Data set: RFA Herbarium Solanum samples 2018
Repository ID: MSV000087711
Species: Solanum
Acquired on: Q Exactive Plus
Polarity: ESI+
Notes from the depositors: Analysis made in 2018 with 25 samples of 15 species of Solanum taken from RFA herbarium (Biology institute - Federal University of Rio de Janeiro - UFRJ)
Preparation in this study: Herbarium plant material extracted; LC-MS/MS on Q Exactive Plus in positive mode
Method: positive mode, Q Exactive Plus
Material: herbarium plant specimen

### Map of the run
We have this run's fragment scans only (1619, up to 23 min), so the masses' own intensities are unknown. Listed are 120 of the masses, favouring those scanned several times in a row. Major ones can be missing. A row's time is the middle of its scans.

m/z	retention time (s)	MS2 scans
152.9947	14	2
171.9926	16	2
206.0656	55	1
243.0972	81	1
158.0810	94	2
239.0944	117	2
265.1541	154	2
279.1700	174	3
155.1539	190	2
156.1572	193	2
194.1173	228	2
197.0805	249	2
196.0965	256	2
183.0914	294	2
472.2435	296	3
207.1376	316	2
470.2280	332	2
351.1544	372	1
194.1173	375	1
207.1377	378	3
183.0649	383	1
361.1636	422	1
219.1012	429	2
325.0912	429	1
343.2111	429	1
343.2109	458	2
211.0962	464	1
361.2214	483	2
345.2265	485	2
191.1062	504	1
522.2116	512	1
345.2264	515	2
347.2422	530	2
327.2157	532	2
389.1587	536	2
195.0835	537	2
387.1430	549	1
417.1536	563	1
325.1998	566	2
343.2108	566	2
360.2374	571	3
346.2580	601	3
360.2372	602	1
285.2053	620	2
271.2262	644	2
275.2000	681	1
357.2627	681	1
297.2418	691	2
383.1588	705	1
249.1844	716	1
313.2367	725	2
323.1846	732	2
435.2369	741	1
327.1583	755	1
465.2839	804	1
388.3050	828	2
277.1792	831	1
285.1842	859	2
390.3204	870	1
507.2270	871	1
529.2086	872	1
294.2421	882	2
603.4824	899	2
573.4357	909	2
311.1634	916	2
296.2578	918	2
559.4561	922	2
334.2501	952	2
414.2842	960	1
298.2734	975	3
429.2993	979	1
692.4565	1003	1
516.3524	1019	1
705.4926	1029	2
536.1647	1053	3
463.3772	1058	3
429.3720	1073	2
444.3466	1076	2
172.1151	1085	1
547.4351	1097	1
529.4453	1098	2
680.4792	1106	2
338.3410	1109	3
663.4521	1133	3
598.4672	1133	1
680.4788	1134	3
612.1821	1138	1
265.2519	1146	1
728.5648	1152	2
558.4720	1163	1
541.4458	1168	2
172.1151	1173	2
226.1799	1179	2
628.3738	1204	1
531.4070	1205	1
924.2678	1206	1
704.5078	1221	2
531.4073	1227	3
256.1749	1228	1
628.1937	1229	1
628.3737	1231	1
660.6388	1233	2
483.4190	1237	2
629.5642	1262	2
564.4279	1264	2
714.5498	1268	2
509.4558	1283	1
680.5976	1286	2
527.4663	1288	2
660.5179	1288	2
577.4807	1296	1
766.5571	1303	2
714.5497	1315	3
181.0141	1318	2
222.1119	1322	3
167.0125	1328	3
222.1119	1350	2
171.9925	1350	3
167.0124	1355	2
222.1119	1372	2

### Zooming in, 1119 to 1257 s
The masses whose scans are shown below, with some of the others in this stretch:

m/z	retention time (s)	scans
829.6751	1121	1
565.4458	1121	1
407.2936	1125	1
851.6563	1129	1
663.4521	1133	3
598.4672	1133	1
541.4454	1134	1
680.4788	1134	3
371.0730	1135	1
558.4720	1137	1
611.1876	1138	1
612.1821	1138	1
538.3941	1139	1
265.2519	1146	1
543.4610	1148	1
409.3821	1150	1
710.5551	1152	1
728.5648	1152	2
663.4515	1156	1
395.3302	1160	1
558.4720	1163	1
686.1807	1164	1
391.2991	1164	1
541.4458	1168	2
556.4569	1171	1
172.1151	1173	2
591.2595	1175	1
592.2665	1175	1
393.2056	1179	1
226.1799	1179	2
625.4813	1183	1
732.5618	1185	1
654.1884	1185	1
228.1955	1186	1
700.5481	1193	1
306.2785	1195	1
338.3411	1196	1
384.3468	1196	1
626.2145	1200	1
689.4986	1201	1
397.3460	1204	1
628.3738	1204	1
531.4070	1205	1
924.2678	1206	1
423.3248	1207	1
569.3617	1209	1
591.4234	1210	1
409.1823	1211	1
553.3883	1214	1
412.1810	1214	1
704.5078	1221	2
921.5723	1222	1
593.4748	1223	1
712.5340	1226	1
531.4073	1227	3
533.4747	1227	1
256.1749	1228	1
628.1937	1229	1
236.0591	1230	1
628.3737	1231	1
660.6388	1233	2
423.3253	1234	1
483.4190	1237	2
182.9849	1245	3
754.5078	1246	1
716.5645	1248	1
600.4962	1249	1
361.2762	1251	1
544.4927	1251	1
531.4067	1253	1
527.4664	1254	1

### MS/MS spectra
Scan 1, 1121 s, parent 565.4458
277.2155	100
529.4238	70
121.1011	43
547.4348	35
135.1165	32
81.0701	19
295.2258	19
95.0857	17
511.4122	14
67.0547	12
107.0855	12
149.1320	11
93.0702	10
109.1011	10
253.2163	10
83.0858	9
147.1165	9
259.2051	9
Level 4: C34H60O6 | [M+H]+.
Peak assignments:
- 547.4348 C34H59O5+
- 529.4238 C34H57O4+
- 295.2258 C18H31O3+
- 277.2155 C18H29O2+
- 259.2051 C18H27O+
- 253.2163 C16H29O2+
- 149.1320 C11H17+
- 147.1165 C11H15+
- 135.1165 C10H15+
- 121.1011 C9H13+
- 109.1011 C8H13+
- 107.0855 C8H11+
- 95.0857 C7H11+
- 93.0702 C7H9+
- 83.0858 C6H11+
- 81.0701 C6H9+
- 67.0547 C5H7+

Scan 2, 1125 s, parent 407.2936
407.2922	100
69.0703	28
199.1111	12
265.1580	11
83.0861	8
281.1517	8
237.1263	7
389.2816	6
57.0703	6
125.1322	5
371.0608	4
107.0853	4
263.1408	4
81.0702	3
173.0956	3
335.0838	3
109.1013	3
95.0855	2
Ion formula probably C28H39O2+. Another ion of the same compound would help confirm this. (p = 0.80).
Peak assignments:
- 407.2922 C28H39O2+ (precursor)
- 265.1580 C19H21O+
- 237.1263 C17H17O+
- 199.1111 C14H15O+
- 173.0956 C12H13O+
- 125.1322 C9H17+
- 109.1013 C8H13+
- 107.0853 C8H11+
- 95.0855 C7H11+
- 83.0861 C6H11+
- 81.0702 C6H9+
- 69.0703 C5H9+
- 57.0703 C4H9+

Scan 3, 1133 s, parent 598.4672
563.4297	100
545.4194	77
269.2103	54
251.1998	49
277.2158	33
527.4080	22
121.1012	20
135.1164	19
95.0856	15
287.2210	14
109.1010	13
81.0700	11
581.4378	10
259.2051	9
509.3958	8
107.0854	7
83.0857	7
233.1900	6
Ion formula probably C34H64NO7+. (p = 0.80).
Peak assignments:
- 563.4297 C34H59O6+
- 545.4194 C34H57O5+
- 527.4080 C34H55O4+
- 287.2210 C16H31O4+
- 277.2158 C18H29O2+
- 269.2103 C16H29O3+
- 259.2051 C18H27O+
- 251.1998 C16H27O2+
- 233.1900 C16H25O+
- 135.1164 C10H15+
- 121.1012 C9H13+
- 109.1010 C8H13+
- 107.0854 C8H11+
- 95.0856 C7H11+
- 83.0857 C6H11+
- 81.0700 C6H9+

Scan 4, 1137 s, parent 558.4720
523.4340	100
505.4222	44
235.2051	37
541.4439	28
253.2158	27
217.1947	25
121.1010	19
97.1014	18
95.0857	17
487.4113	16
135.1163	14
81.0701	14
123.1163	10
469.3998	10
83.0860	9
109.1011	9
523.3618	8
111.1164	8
Ion C32H64NO6+, likely [M+NH4]+ of C32H60O6; structure open. (p = 0.94).
Peak assignments:
- 541.4439 C32H61O6+
- 523.4340 C32H59O5+
- 253.2158 C16H29O2+
- 235.2051 C16H27O+
- 217.1947 C16H25+
- 135.1163 C10H15+
- 123.1163 C9H15+
- 121.1010 C9H13+
- 111.1164 C8H15+
- 109.1011 C8H13+
- 97.1014 C7H13+
- 95.0857 C7H11+
- 83.0860 C6H11+
- 81.0701 C6H9+
Candidates for C32H60O6 [M+NH4]+, with the chance of each:
- Malyngolide dimer, CCCCCCCCCC1(CO)CCC(C)C(=O)OC(CO)(CCCCCCCCC)CCC(C)C(=O)O1 (0.15)
- something else (0.85)

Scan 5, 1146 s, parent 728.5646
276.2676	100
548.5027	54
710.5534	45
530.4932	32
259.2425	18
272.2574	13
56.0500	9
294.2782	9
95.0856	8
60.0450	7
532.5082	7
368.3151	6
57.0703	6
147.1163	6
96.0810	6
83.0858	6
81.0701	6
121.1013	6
Ion C41H78NO9+, likely [M+H]+ of C41H77NO9; structure open. (p = 0.98). Likely class: Sphingolipids.
Peak assignments:
- 710.5534 C41H76NO8+
- 548.5027 C35H66NO3+
- 532.5082 C35H66NO2+
- 530.4932 C35H64NO2+
- 368.3151 C22H42NO3+
- 294.2782 C19H36NO+
- 276.2676 C19H34N+
- 272.2574 C16H34NO2+
- 259.2425 C19H31+
- 147.1163 C11H15+
- 121.1013 C9H13+
- 96.0810 C6H10N+
- 95.0856 C7H11+
- 83.0858 C6H11+
- 81.0701 C6H9+
- 60.0450 C2H6NO+
- 57.0703 C4H9+
- 56.0500 C3H6N+

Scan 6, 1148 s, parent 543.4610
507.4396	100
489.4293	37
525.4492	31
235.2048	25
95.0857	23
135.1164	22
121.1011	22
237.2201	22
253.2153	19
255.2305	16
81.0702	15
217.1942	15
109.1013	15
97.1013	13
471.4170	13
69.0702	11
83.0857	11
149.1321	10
Ion C32H63O6+, likely [M+H]+ of C32H62O6; structure open. (p = 0.97).
Peak assignments:
- 525.4492 C32H61O5+
- 507.4396 C32H59O4+
- 489.4293 C32H57O3+
- 253.2153 C16H29O2+
- 237.2201 C16H29O+
- 235.2048 C16H27O+
- 217.1942 C16H25+
- 149.1321 C11H17+
- 135.1164 C10H15+
- 121.1011 C9H13+
- 109.1013 C8H13+
- 97.1013 C7H13+
- 95.0857 C7H11+
- 83.0857 C6H11+
- 81.0702 C6H9+
- 69.0702 C5H9+

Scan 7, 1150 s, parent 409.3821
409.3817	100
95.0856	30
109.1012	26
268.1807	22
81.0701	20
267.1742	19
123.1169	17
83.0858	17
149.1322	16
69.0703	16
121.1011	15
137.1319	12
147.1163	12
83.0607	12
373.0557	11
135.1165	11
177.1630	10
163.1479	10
Composition C30H49+; not identified further. (p = 1.00).
Peak assignments:
- 409.3817 C30H49+ (precursor)
- 177.1630 C13H21+
- 163.1479 C12H19+
- 149.1322 C11H17+
- 147.1163 C11H15+
- 137.1319 C10H17+
- 135.1165 C10H15+
- 123.1169 C9H15+
- 121.1011 C9H13+
- 109.1012 C8H13+
- 95.0856 C7H11+
- 83.0858 C6H11+
- 81.0701 C6H9+
- 69.0703 C5H9+

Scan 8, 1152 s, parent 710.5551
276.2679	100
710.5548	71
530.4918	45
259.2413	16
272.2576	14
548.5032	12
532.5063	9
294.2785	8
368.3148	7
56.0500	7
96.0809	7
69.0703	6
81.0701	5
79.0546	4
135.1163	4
Elutes with scan 5, and the two masses fit one molecule, C41H77NO9, as [M+H]+ there and [M+H-H2O]+ here. So this ion is probably C41H76NO8+.
Peak assignments:
- 710.5548 C41H76NO8+ (precursor)
- 548.5032 C35H66NO3+
- 530.4918 C35H64NO2+
- 368.3148 C22H42NO3+
- 294.2785 C19H36NO+
- 276.2679 C19H34N+
- 272.2576 C16H34NO2+
- 259.2413 C19H31+
- 135.1163 C10H15+
- 96.0809 C6H10N+
- 81.0701 C6H9+
- 79.0546 C6H7+
- 69.0703 C5H9+
- 56.0500 C3H6N+

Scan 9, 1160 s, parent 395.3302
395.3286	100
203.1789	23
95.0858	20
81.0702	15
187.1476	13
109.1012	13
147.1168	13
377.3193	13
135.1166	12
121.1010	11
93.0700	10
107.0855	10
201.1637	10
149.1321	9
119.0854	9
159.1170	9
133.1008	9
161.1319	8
Composition C28H43O+; not identified further. (p = 0.97).
Peak assignments:
- 395.3286 C28H43O+ (precursor)
- 377.3193 C28H41+
- 203.1789 C15H23+
- 201.1637 C15H21+
- 187.1476 C14H19+
- 161.1319 C12H17+
- 159.1170 C12H15+
- 149.1321 C11H17+
- 147.1168 C11H15+
- 135.1166 C10H15+
- 133.1008 C10H13+
- 121.1010 C9H13+
- 119.0854 C9H11+
- 109.1012 C8H13+
- 107.0855 C8H11+
- 95.0858 C7H11+
- 93.0700 C7H9+
- 81.0702 C6H9+

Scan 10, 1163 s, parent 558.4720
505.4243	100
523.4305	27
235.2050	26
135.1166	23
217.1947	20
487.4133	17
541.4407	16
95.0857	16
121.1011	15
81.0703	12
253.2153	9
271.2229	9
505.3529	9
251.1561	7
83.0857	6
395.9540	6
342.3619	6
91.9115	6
Ion C32H64NO6+, likely [M+NH4]+ of C32H60O6; structure open. (p = 0.94).
Peak assignments:
- 505.4243 C32H57O4+
- 487.4133 C32H55O3+
- 253.2153 C16H29O2+
- 235.2050 C16H27O+
- 217.1947 C16H25+
- 135.1166 C10H15+
- 121.1011 C9H13+
- 95.0857 C7H11+
- 83.0857 C6H11+
- 81.0703 C6H9+
Candidates for C32H60O6 [M+NH4]+, with the chance of each:
- Malyngolide dimer, CCCCCCCCCC1(CO)CCC(C)C(=O)OC(CO)(CCCCCCCCC)CCC(C)C(=O)O1 (0.15)
- something else (0.85)

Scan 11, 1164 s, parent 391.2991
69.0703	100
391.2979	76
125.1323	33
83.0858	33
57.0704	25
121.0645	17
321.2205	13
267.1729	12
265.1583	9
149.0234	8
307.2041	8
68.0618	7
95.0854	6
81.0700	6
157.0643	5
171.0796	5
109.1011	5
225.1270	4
Small ions: 125.1323 C9H17+, 121.0645 C8H9O+, 95.0854 C7H11+, 83.0858 C6H11+, 81.0700 C6H9+.

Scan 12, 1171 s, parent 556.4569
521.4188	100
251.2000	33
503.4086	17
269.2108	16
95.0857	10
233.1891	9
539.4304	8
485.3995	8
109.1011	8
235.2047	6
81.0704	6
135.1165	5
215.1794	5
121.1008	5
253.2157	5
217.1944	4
Ion C32H62NO6+, likely [M+NH4]+ of C32H58O6; structure open. (p = 0.98).
Peak assignments:
- 539.4304 C32H59O6+
- 521.4188 C32H57O5+
- 503.4086 C32H55O4+
- 485.3995 C32H53O3+
- 269.2108 C16H29O3+
- 253.2157 C16H29O2+
- 251.2000 C16H27O2+
- 235.2047 C16H27O+
- 233.1891 C16H25O+
- 217.1944 C16H25+
- 215.1794 C16H23+
- 135.1165 C10H15+
- 121.1008 C9H13+
- 109.1011 C8H13+
- 95.0857 C7H11+
- 81.0704 C6H9+

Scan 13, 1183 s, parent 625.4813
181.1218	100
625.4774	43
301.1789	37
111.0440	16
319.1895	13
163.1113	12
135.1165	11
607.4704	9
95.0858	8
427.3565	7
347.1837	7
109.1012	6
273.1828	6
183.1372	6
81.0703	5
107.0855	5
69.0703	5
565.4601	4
Ion formula probably C40H65O5+. (p = 0.78).
Peak assignments:
- 625.4774 C40H65O5+ (precursor)
- 607.4704 C40H63O4+
- 565.4601 C38H61O3+
- 427.3565 C29H47O2+
- 319.1895 C19H27O4+
- 301.1789 C19H25O3+
- 183.1372 C11H19O2+
- 181.1218 C11H17O2+
- 163.1113 C11H15O+
- 135.1165 C10H15+
- 111.0440 C6H7O2+
- 109.1012 C8H13+
- 107.0855 C8H11+
- 95.0858 C7H11+
- 81.0703 C6H9+
- 69.0703 C5H9+

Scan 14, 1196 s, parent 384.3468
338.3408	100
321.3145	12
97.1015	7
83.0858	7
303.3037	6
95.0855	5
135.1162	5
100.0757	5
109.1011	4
Ion C23H46NO3+, likely [M+H]+ of C23H45NO3; structure open. (p = 0.95). Likely class: Fatty Acyls.
Peak assignments:
- 338.3408 C22H44NO+
- 321.3145 C22H41O+
- 303.3037 C22H39+
- 135.1162 C10H15+
- 109.1011 C8H13+
- 100.0757 C5H10NO+
- 97.1015 C7H13+
- 95.0855 C7H11+
- 83.0858 C6H11+

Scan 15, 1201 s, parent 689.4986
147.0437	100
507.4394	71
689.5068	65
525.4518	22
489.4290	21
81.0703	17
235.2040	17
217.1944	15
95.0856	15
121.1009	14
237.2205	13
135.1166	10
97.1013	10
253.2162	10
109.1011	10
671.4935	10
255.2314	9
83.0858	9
Small ions: 135.1166 C10H15+, 121.1009 C9H13+, 109.1011 C8H13+, 97.1013 C7H13+, 95.0856 C7H11+, 83.0858 C6H11+, 81.0703 C6H9+. Ranked ion formulas (unconfirmed): C41H69O8+, score 0.29.

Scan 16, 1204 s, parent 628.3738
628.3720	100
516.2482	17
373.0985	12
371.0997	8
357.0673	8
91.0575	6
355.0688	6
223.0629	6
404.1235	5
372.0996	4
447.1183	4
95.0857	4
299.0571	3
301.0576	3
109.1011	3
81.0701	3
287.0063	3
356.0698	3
Reads as siloxane background ion. (p = 0.95)

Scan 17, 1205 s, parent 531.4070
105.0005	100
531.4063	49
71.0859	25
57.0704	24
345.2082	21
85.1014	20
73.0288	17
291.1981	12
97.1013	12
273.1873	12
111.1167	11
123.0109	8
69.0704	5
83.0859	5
C30H58O5S, [M+H]+: CCCCCCCCCCCCOC(=O)CCSCCC(=O)OCCCCCCC(O)CCCCC or an isomer (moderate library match). Branching and double-bond position are not determined by this spectrum. (Carboxylic acids and derivatives).
Peak assignments:
- 531.4063 C30H59O5S+ (precursor)
- 345.2082 C18H33O4S+
- 291.1981 C15H31O3S+
- 273.1873 C15H29O2S+
- 123.0109 C3H7O3S+
- 111.1167 C8H15+
- 105.0005 C3H5O2S+
- 97.1013 C7H13+
- 85.1014 C6H13+
- 83.0859 C6H11+
- 73.0288 C3H5O2+
- 71.0859 C5H11+

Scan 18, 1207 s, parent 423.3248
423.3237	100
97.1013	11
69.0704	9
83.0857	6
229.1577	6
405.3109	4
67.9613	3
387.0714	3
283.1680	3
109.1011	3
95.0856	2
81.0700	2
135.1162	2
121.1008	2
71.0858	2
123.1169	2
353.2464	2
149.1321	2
Ion formula probably C29H43O2+. (p = 0.88).
Peak assignments:
- 423.3237 C29H43O2+ (precursor)
- 353.2464 C24H33O2+
- 283.1680 C19H23O2+
- 229.1577 C16H21O+
- 149.1321 C11H17+
- 135.1162 C10H15+
- 123.1169 C9H15+
- 121.1008 C9H13+
- 109.1011 C8H13+
- 97.1013 C7H13+
- 95.0856 C7H11+
- 83.0857 C6H11+
- 81.0700 C6H9+
- 71.0858 C5H11+
- 69.0704 C5H9+
Candidates for C29H42O2 [M+H]+, with the chance of each:
- CC(=CC(C)C1CCC(=O)C23C=CC4=CC(=O)CCC4(C)C2CCC13C)C(C)C(C)C (0.30)
- something else (0.70)

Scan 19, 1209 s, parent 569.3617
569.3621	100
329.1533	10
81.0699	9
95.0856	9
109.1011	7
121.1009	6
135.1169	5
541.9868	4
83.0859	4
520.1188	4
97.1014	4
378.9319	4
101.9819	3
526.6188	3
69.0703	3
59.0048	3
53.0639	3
Comes out with scan 17, and together they fit one molecule, C30H58O5S, as [M+H]+ there and [M+K]+ here. [M+K]+ of C30H58O5S; a weak lead is CCCCCCCCCCCCOC(=O)CCSCCC(=O)OCCCCCCC(O)CCCCC or something close to it. Another ion of the same compound would help confirm this. (p = 0.62).
Peak assignments:
- 569.3621 C30H58KO5S+ (precursor)
- 329.1533 C15H30KO3S+
- 135.1169 C10H15+
- 121.1009 C9H13+
- 109.1011 C8H13+
- 97.1014 C7H13+
- 95.0856 C7H11+
- 83.0859 C6H11+
- 81.0699 C6H9+
- 69.0703 C5H9+

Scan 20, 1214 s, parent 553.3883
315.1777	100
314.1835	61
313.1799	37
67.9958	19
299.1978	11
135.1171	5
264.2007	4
Ion formula probably C35H53O5+. This scan alone may not settle the call. Much of the strong signal is not assigned to this ion.

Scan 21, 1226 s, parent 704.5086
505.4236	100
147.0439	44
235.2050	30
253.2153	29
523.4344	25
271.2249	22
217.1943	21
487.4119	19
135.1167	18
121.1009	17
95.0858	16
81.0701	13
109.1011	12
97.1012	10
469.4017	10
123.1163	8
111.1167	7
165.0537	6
Ion C41H70NO8+, likely [M+NH4]+ of C41H66O8; structure open. (p = 0.96).
Peak assignments:
- 523.4344 C32H59O5+
- 505.4236 C32H57O4+
- 253.2153 C16H29O2+
- 235.2050 C16H27O+
- 217.1943 C16H25+
- 165.0537 C9H9O3+
- 147.0439 C9H7O2+
- 135.1167 C10H15+
- 123.1163 C9H15+
- 121.1009 C9H13+
- 111.1167 C8H15+
- 109.1011 C8H13+
- 97.1012 C7H13+
- 95.0858 C7H11+
- 81.0701 C6H9+

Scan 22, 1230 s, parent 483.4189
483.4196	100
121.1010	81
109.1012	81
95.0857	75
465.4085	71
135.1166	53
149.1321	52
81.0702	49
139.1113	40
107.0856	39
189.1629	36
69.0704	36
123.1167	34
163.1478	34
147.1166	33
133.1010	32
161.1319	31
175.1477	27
Composition C33H55O2+; not identified further. (p = 0.97).
Peak assignments:
- 483.4196 C33H55O2+ (precursor)
- 465.4085 C33H53O+
- 189.1629 C14H21+
- 175.1477 C13H19+
- 163.1478 C12H19+
- 161.1319 C12H17+
- 149.1321 C11H17+
- 147.1166 C11H15+
- 139.1113 C9H15O+
- 135.1166 C10H15+
- 133.1010 C10H13+
- 123.1167 C9H15+
- 121.1010 C9H13+
- 109.1012 C8H13+
- 107.0856 C8H11+
- 95.0857 C7H11+
- 81.0702 C6H9+
- 69.0704 C5H9+

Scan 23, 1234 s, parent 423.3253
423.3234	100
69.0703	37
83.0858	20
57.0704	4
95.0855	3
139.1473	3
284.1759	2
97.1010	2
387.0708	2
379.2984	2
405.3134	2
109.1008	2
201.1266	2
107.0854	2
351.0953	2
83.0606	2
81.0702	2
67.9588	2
Ion C29H43O2+, likely [M+H]+ of C29H42O2; structure open. (p = 0.71).
Peak assignments:
- 423.3234 C29H43O2+ (precursor)
- 405.3134 C29H41O+
- 379.2984 C27H39O+
- 201.1266 C14H17O+
- 139.1473 C10H19+
- 109.1008 C8H13+
- 107.0854 C8H11+
- 97.1010 C7H13+
- 95.0855 C7H11+
- 83.0858 C6H11+
- 81.0702 C6H9+
- 69.0703 C5H9+
- 57.0704 C4H9+
Candidates for C29H42O2 [M+H]+, with the chance of each:
- CCC(C=CC(C)C1CCC2C3=CC(=O)C4=CC(=O)CCC4(C)C3CCC21C)C(C)C (0.15)
- CCC(C=CC(C)C1CCC2C3=C(CCC21C)C1(C)CCC(=O)CC1=CC3=O)C(C)C (in silico) (0.05)
- something else (0.80)

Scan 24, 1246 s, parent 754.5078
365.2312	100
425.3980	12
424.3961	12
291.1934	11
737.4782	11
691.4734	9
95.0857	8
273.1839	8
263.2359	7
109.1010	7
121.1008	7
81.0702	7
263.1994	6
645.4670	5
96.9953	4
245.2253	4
Ion C41H72NO11+, likely [M+NH4]+ of C41H68O11; structure open. (p = 0.74).
Peak assignments:
- 425.3980 C27H53O3+
- 365.2312 C21H33O5+
- 273.1839 C18H25O2+
- 263.2359 C18H31O+
- 263.1994 C17H27O2+
- 245.2253 C18H29+
- 121.1008 C9H13+
- 109.1010 C8H13+
- 95.0857 C7H11+
- 81.0702 C6H9+

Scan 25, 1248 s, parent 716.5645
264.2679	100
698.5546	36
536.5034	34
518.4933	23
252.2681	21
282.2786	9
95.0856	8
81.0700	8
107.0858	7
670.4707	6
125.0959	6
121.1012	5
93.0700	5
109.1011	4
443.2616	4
C40H77NO9, [M+H]+: HexCer 34:1;O3 or an isomer (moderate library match). Belongs to hexosylceramide.
Peak assignments:
- 536.5034 C34H66NO3+
- 282.2786 C18H36NO+
- 264.2679 C18H34N+
- 252.2681 C17H34N+

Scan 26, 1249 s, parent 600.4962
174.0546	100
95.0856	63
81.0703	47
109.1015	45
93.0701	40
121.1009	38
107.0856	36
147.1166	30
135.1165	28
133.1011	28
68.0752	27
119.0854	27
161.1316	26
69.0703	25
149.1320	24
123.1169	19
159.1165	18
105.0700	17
Small ions: 159.1165 C12H15+, 149.1320 C11H17+, 147.1166 C11H15+, 135.1165 C10H15+, 133.1011 C10H13+, 123.1169 C9H15+, 121.1009 C9H13+, 119.0854 C9H11+, 109.1015 C8H13+, 107.0856 C8H11+, 105.0700 C8H9+, 95.0856 C7H11+, 93.0701 C7H9+, 81.0703 C6H9+, 69.0703 C5H9+.

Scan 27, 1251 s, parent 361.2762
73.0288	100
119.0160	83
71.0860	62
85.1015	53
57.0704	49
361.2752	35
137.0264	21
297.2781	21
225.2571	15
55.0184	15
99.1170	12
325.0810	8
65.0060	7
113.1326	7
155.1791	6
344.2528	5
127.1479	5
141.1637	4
Ion C20H41O3S+, likely [M+H]+ of C20H40O3S; structure open. (p = 0.88). Likely class: Fatty Acyls.
Peak assignments:
- 361.2752 C20H41O3S+ (precursor)
- 297.2781 C19H37O2+
- 225.2571 C16H33+
- 155.1791 C11H23+
- 141.1637 C10H21+
- 137.0264 C4H9O3S+
- 127.1479 C9H19+
- 119.0160 C4H7O2S+
- 113.1326 C8H17+
- 99.1170 C7H15+
- 85.1015 C6H13+
- 73.0288 C3H5O2+
- 71.0860 C5H11+
- 65.0060 CH5OS+
- 57.0704 C4H9+
- 55.0184 C3H3O+

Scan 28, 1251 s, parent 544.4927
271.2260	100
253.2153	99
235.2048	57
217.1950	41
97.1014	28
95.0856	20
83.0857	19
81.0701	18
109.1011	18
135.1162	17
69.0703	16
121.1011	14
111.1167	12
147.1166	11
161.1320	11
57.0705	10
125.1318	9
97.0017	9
Ion formula probably C32H66NO5+. Another ion of the same compound would help confirm this. (p = 0.85).
Peak assignments:
- 271.2260 C16H31O3+
- 253.2153 C16H29O2+
- 235.2048 C16H27O+
- 217.1950 C16H25+
- 161.1320 C12H17+
- 147.1166 C11H15+
- 135.1162 C10H15+
- 125.1318 C9H17+
- 121.1011 C9H13+
- 111.1167 C8H15+
- 109.1011 C8H13+
- 97.1014 C7H13+
- 95.0856 C7H11+
- 83.0857 C6H11+
- 81.0701 C6H9+
- 69.0703 C5H9+
- 57.0705 C4H9+

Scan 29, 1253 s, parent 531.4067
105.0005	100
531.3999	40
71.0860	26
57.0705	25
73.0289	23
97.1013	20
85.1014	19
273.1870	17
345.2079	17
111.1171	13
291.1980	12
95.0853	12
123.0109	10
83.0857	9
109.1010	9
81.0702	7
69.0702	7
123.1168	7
Likely CCCCCCCCCCCCOC(=O)CCSCCC(=O)OCCCCCCC(O)CCCCC or a close isomer (C30H58O5S, [M+H]+). (p = 0.82). Likely class: Carboxylic acids and derivatives.
Peak assignments:
- 345.2079 C18H33O4S+
- 291.1980 C15H31O3S+
- 273.1870 C15H29O2S+
- 123.1168 C9H15+
- 123.0109 C3H7O3S+
- 111.1171 C8H15+
- 109.1010 C8H13+
- 105.0005 C3H5O2S+
- 97.1013 C7H13+
- 95.0853 C7H11+
- 85.1014 C6H13+
- 83.0857 C6H11+
- 81.0702 C6H9+
- 73.0289 C3H5O2+
- 71.0860 C5H11+
- 69.0702 C5H9+
- 57.0705 C4H9+

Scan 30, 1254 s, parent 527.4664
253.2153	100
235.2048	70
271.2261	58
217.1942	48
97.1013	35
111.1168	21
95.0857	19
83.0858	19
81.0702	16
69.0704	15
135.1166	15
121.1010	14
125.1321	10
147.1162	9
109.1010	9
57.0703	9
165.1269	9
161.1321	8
Ion formula probably C32H63O5+. (p = 0.89).
Peak assignments:
- 271.2261 C16H31O3+
- 253.2153 C16H29O2+
- 235.2048 C16H27O+
- 217.1942 C16H25+
- 165.1269 C11H17O+
- 161.1321 C12H17+
- 147.1162 C11H15+
- 135.1166 C10H15+
- 125.1321 C9H17+
- 121.1010 C9H13+
- 111.1168 C8H15+
- 109.1010 C8H13+
- 97.1013 C7H13+
- 95.0857 C7H11+
- 83.0858 C6H11+
- 81.0702 C6H9+
- 69.0704 C5H9+
- 57.0703 C4H9+

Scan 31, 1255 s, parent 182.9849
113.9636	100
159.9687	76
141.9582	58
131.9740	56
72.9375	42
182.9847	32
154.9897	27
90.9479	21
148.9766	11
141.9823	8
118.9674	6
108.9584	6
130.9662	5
Reads as inorganic or metal-containing ion. (p = 0.80)

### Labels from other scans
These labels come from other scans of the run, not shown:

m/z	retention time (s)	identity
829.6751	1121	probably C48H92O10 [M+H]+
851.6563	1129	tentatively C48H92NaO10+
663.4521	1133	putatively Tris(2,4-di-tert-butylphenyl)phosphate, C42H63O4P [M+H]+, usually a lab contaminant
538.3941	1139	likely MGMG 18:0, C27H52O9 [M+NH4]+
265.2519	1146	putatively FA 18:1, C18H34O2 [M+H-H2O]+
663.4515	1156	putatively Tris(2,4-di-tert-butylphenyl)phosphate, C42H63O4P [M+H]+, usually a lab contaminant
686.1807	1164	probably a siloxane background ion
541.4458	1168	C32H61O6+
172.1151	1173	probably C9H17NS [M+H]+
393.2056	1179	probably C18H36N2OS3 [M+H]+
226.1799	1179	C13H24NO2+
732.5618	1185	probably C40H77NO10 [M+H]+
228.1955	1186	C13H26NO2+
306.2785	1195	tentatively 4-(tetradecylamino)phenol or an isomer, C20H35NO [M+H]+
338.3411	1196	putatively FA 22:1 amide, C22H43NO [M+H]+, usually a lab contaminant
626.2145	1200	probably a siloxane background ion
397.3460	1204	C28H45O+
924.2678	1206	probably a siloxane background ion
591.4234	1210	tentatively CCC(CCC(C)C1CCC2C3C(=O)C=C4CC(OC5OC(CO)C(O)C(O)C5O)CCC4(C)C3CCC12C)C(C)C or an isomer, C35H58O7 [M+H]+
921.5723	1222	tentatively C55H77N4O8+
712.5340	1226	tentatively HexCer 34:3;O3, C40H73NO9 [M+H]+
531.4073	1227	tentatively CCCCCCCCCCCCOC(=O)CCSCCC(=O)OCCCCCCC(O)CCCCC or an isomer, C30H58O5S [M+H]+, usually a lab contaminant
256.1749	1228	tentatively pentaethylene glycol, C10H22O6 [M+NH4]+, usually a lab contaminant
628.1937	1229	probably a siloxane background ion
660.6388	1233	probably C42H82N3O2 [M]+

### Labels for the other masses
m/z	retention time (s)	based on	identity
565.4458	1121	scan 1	probably C34H60O6 [M+H]+
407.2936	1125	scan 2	tentatively C28H39O2+
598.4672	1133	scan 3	tentatively C34H64NO7+
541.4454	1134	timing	probably [M+H]+ of the molecule that gives 558.4720 (C32H60O6)
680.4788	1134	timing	probably [M+NH4]+ of the molecule that gives 663.4521 (putatively Tris(2,4-di-tert-butylphenyl)phosphate), usually a lab contaminant
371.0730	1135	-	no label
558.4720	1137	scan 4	probably C32H60O6 [M+NH4]+
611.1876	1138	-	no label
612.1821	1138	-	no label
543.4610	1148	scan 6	probably C32H62O6 [M+H]+
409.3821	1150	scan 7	C30H49+
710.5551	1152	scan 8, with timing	probably [M+H-H2O]+ of the molecule that gives 728.5648 (C41H77NO9)
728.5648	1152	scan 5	probably C41H77NO9 [M+H]+
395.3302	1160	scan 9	C28H43O+
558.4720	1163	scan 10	probably C32H60O6 [M+NH4]+
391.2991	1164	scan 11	no label
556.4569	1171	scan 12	probably C32H58O6 [M+NH4]+
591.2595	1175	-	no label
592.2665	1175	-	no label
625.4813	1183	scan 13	tentatively C40H65O5+
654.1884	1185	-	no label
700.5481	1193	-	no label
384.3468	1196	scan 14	probably C23H45NO3 [M+H]+
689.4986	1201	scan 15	no label
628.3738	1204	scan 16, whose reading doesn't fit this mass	no label
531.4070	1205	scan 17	tentatively CCCCCCCCCCCCOC(=O)CCSCCC(=O)OCCCCCCC(O)CCCCC or an isomer, C30H58O5S [M+H]+, usually a lab contaminant
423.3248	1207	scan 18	tentatively C29H43O2+
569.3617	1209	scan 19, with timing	probably [M+K]+ of the molecule that gives 531.4070 (tentatively CCCCCCCCCCCCOC(=O)CCSCCC(=O)OCCCCCCC(O)CCCCC or an isomer), usually a lab contaminant
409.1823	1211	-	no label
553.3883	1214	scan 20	tentatively C35H53O5+ (the spectrum may be mixed)
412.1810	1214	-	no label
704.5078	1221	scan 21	probably C41H66O8 [M+NH4]+
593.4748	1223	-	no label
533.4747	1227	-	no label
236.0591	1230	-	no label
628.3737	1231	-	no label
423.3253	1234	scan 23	probably C29H42O2 [M+H]+
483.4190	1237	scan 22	C33H55O2+
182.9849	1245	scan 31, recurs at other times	probably an inorganic or metal-containing ion (perhaps background, or a peak's tail)
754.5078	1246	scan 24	probably C41H68O11 [M+NH4]+
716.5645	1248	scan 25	tentatively HexCer 34:1;O3 or an isomer, C40H77NO9 [M+H]+
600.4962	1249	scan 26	no label
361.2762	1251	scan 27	probably C20H40O3S [M+H]+
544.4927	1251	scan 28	tentatively C32H66NO5+
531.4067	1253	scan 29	likely CCCCCCCCCCCCOC(=O)CCSCCC(=O)OCCCCCCC(O)CCCCC or an isomer, C30H58O5S [M+H]+, usually a lab contaminant
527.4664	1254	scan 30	tentatively C32H63O5+

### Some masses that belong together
- At 1133 s, 2 masses probably come from one molecule, putatively Tris(2,4-di-tert-butylphenyl)phosphate (C42H63O4P), usually a lab contaminant: 663.4521 [M+H]+ and 680.4788 [M+NH4]+.
- At 1137 s, 2 masses probably come from one molecule, C32H60O6: 558.4720 [M+NH4]+ and 541.4454 [M+H]+.
- At 1152 s, 2 masses probably come from one molecule, C41H77NO9: 728.5648 [M+H]+ and 710.5551 [M+H-H2O]+.
- At 1205 s, 2 masses probably come from one molecule, tentatively CCCCCCCCCCCCOC(=O)CCSCCC(=O)OCCCCCCC(O)CCCCC or an isomer (C30H58O5S), usually a lab contaminant: 531.4070 [M+H]+ and 569.3617 [M+K]+.